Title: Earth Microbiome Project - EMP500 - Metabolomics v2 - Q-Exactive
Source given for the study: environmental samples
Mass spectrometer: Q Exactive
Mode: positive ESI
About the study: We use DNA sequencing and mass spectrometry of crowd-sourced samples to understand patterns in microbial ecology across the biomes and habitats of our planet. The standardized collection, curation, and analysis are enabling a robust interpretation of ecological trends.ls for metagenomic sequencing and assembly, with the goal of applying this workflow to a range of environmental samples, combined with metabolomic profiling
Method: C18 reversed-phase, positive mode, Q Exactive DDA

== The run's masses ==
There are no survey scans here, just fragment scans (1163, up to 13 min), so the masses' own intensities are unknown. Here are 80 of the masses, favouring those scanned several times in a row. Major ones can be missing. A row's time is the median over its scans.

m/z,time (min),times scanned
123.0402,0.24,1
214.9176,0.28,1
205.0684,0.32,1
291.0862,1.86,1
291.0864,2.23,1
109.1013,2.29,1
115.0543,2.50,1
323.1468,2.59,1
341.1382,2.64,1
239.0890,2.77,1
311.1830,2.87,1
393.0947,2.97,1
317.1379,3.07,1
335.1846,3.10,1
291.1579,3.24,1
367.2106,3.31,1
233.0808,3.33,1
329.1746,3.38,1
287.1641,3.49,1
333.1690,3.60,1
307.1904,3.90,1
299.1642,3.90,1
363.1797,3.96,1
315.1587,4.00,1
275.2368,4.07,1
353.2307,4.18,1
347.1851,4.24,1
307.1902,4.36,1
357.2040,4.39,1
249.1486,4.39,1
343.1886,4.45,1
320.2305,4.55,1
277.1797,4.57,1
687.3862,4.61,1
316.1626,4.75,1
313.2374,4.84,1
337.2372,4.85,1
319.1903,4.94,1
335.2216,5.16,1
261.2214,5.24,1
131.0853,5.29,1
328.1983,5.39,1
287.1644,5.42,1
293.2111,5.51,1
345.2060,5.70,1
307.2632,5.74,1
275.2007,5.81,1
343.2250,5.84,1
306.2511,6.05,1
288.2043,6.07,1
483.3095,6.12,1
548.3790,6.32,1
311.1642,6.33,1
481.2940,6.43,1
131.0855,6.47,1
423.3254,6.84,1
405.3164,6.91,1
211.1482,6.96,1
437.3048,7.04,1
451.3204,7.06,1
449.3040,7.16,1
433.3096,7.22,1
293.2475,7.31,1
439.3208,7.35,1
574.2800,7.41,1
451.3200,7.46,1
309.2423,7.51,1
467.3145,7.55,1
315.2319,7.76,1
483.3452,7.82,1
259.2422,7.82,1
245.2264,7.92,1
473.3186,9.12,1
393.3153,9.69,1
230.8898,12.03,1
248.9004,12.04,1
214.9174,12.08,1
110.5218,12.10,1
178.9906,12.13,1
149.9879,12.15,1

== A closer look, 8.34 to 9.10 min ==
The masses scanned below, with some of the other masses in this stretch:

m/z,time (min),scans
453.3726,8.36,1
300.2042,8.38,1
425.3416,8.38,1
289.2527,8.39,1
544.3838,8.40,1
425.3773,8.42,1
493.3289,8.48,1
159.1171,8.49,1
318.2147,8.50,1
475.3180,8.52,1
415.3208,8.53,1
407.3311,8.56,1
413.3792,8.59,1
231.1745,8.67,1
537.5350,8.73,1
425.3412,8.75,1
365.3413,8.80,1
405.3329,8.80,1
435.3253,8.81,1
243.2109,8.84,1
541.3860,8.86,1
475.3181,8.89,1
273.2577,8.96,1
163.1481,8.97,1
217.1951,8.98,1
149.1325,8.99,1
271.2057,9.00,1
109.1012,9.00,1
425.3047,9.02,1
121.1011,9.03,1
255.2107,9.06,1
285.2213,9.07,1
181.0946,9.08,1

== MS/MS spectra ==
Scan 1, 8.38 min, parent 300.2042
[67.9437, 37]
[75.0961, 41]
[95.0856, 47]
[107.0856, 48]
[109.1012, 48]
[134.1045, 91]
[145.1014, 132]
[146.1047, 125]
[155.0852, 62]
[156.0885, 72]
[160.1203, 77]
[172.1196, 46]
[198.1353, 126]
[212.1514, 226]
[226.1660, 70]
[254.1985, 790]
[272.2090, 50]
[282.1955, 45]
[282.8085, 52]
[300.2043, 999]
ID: Precursor loses CH2O2 to 254.1985. Fragments with one fitting formula: 172.1196 C6H14N5O+, 109.1012 C8H13+, 107.0856 C8H11+, 95.0856 C7H11+.

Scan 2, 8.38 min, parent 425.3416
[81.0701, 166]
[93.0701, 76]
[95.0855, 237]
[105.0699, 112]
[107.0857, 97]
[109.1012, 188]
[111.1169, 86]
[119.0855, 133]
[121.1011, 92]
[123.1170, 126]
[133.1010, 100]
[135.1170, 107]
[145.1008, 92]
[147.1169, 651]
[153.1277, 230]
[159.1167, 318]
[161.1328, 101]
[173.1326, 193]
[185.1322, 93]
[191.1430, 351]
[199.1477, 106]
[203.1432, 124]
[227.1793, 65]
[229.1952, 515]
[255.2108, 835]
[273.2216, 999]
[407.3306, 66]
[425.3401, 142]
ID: Ion formula C29H45O2+; adduct and structure open. Likely class: Steroids and steroid derivatives.
Fragment ions:
- 81.0701 C6H9+
- 93.0701 C7H9+
- 95.0855 C7H11+
- 105.0699 C8H9+
- 107.0857 C8H11+
- 109.1012 C8H13+
- 111.1169 C8H15+
- 119.0855 C9H11+
- 123.1170 C9H15+
- 153.1277 C10H17O+
- 161.1328 C12H17+
- 185.1322 C14H17+
- 191.1430 C13H19O+
- 199.1477 C15H19+
- 203.1432 C14H19O+
- 227.1793 C17H23+
- 229.1952 C17H25+
- 255.2108 C19H27+
- 273.2216 C19H29O+
- 407.3306 C29H43O+ (loss of H2O)
- 425.3401 C29H45O2+ precursor

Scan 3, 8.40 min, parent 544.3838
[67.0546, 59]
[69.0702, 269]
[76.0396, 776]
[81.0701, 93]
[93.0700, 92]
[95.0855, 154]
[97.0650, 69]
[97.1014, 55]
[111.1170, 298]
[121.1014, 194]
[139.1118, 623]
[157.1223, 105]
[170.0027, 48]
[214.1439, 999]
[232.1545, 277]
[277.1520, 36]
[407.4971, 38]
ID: Ion C29H54NO8+, likely [M+H]+ of C29H53NO8; structure open.
Fragment ions:
- 67.0546 C5H7+
- 69.0702 C5H9+
- 76.0396 C2H6NO2+
- 81.0701 C6H9+
- 93.0700 C7H9+
- 95.0855 C7H11+
- 97.0650 C6H9O+
- 97.1014 C7H13+
- 111.1170 C8H15+
- 139.1118 C9H15O+
- 157.1223 C9H17O2+
- 214.1439 C11H20NO3+
- 232.1545 C11H22NO4+

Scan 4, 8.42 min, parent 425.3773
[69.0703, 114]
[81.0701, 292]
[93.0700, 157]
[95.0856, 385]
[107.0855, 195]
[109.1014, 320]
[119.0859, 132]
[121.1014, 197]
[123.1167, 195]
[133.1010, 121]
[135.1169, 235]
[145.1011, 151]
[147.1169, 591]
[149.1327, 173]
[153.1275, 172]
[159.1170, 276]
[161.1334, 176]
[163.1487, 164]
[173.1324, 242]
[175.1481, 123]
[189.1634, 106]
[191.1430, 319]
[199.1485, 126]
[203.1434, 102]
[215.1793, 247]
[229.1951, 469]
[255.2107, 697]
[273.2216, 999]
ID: Ion formula C30H49O+; adduct and structure open.
Fragment ions:
- 69.0703 C5H9+
- 81.0701 C6H9+
- 93.0700 C7H9+
- 95.0856 C7H11+
- 107.0855 C8H11+
- 109.1014 C8H13+
- 119.0859 C9H11+
- 123.1167 C9H15+
- 149.1327 C11H17+
- 153.1275 C10H17O+
- 161.1334 C12H17+
- 163.1487 C12H19+
- 175.1481 C13H19+
- 189.1634 C14H21+
- 191.1430 C13H19O+
- 199.1485 C15H19+
- 203.1434 C14H19O+
- 215.1793 C16H23+
- 229.1951 C17H25+
- 255.2107 C19H27+
- 273.2216 C19H29O+

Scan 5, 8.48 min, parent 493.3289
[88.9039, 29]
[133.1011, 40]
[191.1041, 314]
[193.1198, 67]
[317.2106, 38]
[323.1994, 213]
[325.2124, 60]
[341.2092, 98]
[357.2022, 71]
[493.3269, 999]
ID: Ion formula probably C30H46NaO4+. A better scan would help confirm this.
Fragment ions:
- 191.1041 C10H16NaO2+
- 193.1198 C10H18NaO2+
- 317.2106 C20H29O3+
- 341.2092 C20H30NaO3+
- 493.3269 C30H46NaO4+ precursor

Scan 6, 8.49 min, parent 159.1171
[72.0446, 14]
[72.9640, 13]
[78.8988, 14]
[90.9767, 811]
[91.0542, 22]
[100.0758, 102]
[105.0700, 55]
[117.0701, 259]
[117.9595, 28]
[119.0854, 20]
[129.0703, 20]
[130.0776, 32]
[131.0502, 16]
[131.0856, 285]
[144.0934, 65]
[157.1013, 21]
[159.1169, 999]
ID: Ion formula C12H15+; adduct and structure open. May be an in-source fragment.

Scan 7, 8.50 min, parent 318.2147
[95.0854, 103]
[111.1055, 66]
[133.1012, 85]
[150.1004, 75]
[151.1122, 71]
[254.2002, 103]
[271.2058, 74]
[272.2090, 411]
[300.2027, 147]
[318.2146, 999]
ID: Ion formula probably C20H29O3+. The selected precursor is its M+1 isotope peak.

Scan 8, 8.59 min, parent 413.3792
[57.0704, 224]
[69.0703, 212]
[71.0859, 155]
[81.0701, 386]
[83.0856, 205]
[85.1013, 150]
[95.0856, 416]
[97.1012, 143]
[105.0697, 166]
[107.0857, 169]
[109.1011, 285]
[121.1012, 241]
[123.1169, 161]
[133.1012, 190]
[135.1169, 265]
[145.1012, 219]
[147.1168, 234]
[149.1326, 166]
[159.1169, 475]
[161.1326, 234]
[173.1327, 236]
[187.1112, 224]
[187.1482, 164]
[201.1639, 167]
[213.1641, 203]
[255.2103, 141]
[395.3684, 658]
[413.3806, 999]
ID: Precursor loses H2O to 395.3684. Fragments with one fitting formula: 161.1326 C12H17+, 149.1326 C11H17+, 123.1169 C9H15+, 109.1011 C8H13+, 107.0857 C8H11+, 105.0697 C8H9+, 97.1012 C7H13+, 95.0856 C7H11+, 85.1013 C6H13+, 83.0856 C6H11+, 81.0701 C6H9+, 71.0859 C5H11+, 69.0703 C5H9+.

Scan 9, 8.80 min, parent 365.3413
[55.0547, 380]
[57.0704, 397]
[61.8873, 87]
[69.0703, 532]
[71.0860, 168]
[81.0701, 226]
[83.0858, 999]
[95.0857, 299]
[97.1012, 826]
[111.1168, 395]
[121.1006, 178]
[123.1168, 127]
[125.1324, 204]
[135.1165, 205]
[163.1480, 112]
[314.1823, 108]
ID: Ion formula C24H45O2+; adduct and structure open. Likely class: Fatty Acyls.
Fragment ions:
- 55.0547 C4H7+
- 57.0704 C4H9+
- 69.0703 C5H9+
- 71.0860 C5H11+
- 81.0701 C6H9+
- 83.0858 C6H11+
- 95.0857 C7H11+
- 97.1012 C7H13+
- 111.1168 C8H15+
- 123.1168 C9H15+
- 125.1324 C9H17+
- 163.1480 C12H19+

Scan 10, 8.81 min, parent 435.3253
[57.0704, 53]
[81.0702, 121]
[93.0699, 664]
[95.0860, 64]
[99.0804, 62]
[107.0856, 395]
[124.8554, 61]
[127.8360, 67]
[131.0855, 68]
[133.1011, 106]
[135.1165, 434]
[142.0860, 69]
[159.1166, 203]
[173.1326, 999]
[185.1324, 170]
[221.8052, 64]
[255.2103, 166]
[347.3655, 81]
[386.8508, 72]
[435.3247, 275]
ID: Ion C30H43O2+, likely [M+H]+ of C30H42O2; structure open.
Fragment ions:
- 57.0704 C4H9+
- 81.0702 C6H9+
- 93.0699 C7H9+
- 95.0860 C7H11+
- 99.0804 C6H11O+
- 107.0856 C8H11+
- 185.1324 C14H17+
- 255.2103 C19H27+
- 435.3247 C30H43O2+ precursor
Structure candidates, most likely first:
- CC(C)c1ccc2c(c1)CCC1C(C)(C(=O)OCC3=CCC4CC3C4(C)C)CCCC21C as [M+H]+ (in silico): 0.15
- C=C1CC23CCC4C(C)(C(=O)OC5C=C(C)C(O)CC5C(C)C)CCCC4(C)C2=CCC1C3 as [M+H-H2O]+: 0.05
- other: 0.80

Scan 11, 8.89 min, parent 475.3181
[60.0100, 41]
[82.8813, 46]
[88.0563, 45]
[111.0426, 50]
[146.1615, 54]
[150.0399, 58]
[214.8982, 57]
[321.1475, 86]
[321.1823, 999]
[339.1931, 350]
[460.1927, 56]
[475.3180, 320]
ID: Ion C30H44NaO3+, likely [M+Na]+ of C30H44O3; structure open. Another ion of the same compound would help confirm this.
Fragment ions:
- 111.0426 C4H8NaO2+
- 321.1823 C20H26NaO2+
- 339.1931 C20H28NaO3+
- 475.3180 C30H44NaO3+ precursor

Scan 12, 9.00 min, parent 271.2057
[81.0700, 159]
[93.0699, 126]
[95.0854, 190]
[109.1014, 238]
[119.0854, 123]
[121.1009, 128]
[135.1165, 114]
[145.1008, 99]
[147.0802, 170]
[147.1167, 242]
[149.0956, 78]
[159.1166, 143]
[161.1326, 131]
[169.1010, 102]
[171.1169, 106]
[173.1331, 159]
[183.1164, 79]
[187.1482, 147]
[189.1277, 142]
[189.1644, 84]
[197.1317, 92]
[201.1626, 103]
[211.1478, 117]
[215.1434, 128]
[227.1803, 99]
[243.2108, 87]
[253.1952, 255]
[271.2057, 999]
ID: Ion formula C19H27O+; adduct and structure open.
Fragment ions:
- 81.0700 C6H9+
- 93.0699 C7H9+
- 95.0854 C7H11+
- 109.1014 C8H13+
- 119.0854 C9H11+
- 147.0802 C10H11O+
- 149.0956 C10H13O+
- 161.1326 C12H17+
- 169.1010 C13H13+
- 183.1164 C14H15+ (loss of C5H12O)
- 187.1482 C14H19+ (loss of C5H8O)
- 189.1277 C13H17O+ (loss of C6H10)
- 189.1644 C14H21+ (loss of C5H6O)
- 197.1317 C15H17+ (loss of C4H10O)
- 211.1478 C16H19+ (loss of C3H8O)
- 215.1434 C15H19O+ (loss of C4H8)
- 227.1803 C17H23+ (loss of C2H4O)
- 243.2108 C18H27+ (loss of CO)
- 253.1952 C19H25+ (loss of H2O)
- 271.2057 C19H27O+ precursor

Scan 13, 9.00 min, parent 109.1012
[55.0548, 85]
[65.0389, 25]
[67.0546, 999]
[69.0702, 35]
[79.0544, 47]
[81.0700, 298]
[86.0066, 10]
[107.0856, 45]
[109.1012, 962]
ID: Ion formula C8H13+; adduct and structure open.
Fragment ions:
- 55.0548 C4H7+ (loss of C4H6)
- 67.0546 C5H7+ (loss of C3H6)
- 79.0544 C6H7+ (loss of C2H6)
- 81.0700 C6H9+ (loss of C2H4)
- 109.1012 C8H13+ precursor

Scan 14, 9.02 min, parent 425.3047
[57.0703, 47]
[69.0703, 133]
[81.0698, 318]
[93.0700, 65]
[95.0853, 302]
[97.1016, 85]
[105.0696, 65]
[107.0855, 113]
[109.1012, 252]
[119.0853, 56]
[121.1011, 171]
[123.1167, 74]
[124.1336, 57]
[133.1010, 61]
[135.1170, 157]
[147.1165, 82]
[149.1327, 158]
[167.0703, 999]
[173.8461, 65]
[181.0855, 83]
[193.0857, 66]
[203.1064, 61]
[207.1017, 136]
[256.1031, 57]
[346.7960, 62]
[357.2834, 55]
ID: Ion C28H41O3+, likely [M+H]+ of C28H40O3; structure open. Likely class: Prenol lipids.
Fragment ions:
- 57.0703 C4H9+
- 69.0703 C5H9+
- 81.0698 C6H9+
- 93.0700 C7H9+
- 95.0853 C7H11+
- 97.1016 C7H13+
- 105.0696 C8H9+
- 107.0855 C8H11+
- 109.1012 C8H13+
- 119.0853 C9H11+
- 123.1167 C9H15+
- 149.1327 C11H17+
- 167.0703 C9H11O3+
- 181.0855 C10H13O3+
- 193.0857 C11H13O3+
- 203.1064 C13H15O2+
- 207.1017 C12H15O3+
Structure candidates for C28H40O3 [M+H]+, most likely first:
- COC1=CC(=O)C(C)=C(CC=C(C)CCC=C(C)CCC=C(C)CCC=C(C)C)C1=O: 0.45
- COC1=CC(=O)C(CC=C(C)CCC=C(C)CCC=C(C)CCC=C(C)C)=C(C)C1=O (in silico): 0.03
- other: 0.52

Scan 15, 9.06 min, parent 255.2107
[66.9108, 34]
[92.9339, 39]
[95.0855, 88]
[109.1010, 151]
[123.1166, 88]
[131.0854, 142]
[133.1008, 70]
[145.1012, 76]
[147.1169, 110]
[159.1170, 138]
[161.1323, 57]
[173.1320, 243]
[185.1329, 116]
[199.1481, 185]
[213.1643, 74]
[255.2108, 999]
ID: Ion formula C19H27+; adduct and structure open.
Fragment ions:
- 95.0855 C7H11+
- 109.1010 C8H13+
- 123.1166 C9H15+
- 161.1323 C12H17+ (loss of C7H10)
- 185.1329 C14H17+ (loss of C5H10)
- 199.1481 C15H19+ (loss of C4H8)
- 213.1643 C16H21+ (loss of C3H6)
- 255.2108 C19H27+ precursor

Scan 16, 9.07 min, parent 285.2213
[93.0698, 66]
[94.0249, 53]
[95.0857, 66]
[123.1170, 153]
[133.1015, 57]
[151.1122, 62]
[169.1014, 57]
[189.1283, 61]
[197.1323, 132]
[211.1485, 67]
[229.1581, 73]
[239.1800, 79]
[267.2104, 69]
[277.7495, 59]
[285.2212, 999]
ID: Ion formula C20H29O+; adduct and structure open.
Fragment ions:
- 93.0698 C7H9+
- 95.0857 C7H11+
- 123.1170 C9H15+
- 151.1122 C10H15O+
- 169.1014 C13H13+
- 189.1283 C13H17O+ (loss of C7H12)
- 197.1323 C15H17+ (loss of C5H12O)
- 211.1485 C16H19+ (loss of C4H10O)
- 229.1581 C16H21O+ (loss of C4H8)
- 239.1800 C18H23+ (loss of C2H6O)
- 267.2104 C20H27+ (loss of H2O)
- 285.2212 C20H29O+ precursor

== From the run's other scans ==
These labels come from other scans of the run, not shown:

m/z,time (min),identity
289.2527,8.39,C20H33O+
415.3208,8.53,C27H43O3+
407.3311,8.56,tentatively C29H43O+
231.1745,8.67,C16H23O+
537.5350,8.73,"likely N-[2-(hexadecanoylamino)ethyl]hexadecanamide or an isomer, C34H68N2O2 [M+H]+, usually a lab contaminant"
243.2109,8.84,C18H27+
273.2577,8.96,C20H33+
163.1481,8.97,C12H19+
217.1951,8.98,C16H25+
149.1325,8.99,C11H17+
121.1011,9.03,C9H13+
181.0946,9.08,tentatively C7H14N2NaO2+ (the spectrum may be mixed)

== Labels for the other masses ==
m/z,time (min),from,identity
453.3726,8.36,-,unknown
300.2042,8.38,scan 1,unknown
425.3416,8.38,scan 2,C29H45O2+
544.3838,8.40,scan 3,probably C29H53NO8 [M+H]+
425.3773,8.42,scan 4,C30H49O+
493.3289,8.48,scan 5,tentatively C30H46NaO4+
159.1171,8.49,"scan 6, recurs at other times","probably C12H15+ (perhaps background, or a peak's tail)"
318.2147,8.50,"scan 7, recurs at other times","perhaps an isotope peak of C20H29O3+ (perhaps background, or a peak's tail)"
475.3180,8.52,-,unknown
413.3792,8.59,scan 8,unknown
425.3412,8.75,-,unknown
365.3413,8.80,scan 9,C24H45O2+
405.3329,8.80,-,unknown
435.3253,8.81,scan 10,probably C30H42O2 [M+H]+
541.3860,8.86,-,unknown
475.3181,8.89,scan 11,probably C30H44O3 [M+Na]+
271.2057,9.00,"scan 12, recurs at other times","C19H27O+ (perhaps background, or a peak's tail)"
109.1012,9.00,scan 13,C8H13+
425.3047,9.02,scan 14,probably C28H40O3 [M+H]+
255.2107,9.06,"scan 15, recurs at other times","C19H27+ (perhaps background, or a peak's tail)"
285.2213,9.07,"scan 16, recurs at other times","C20H29O+ (perhaps background, or a peak's tail)"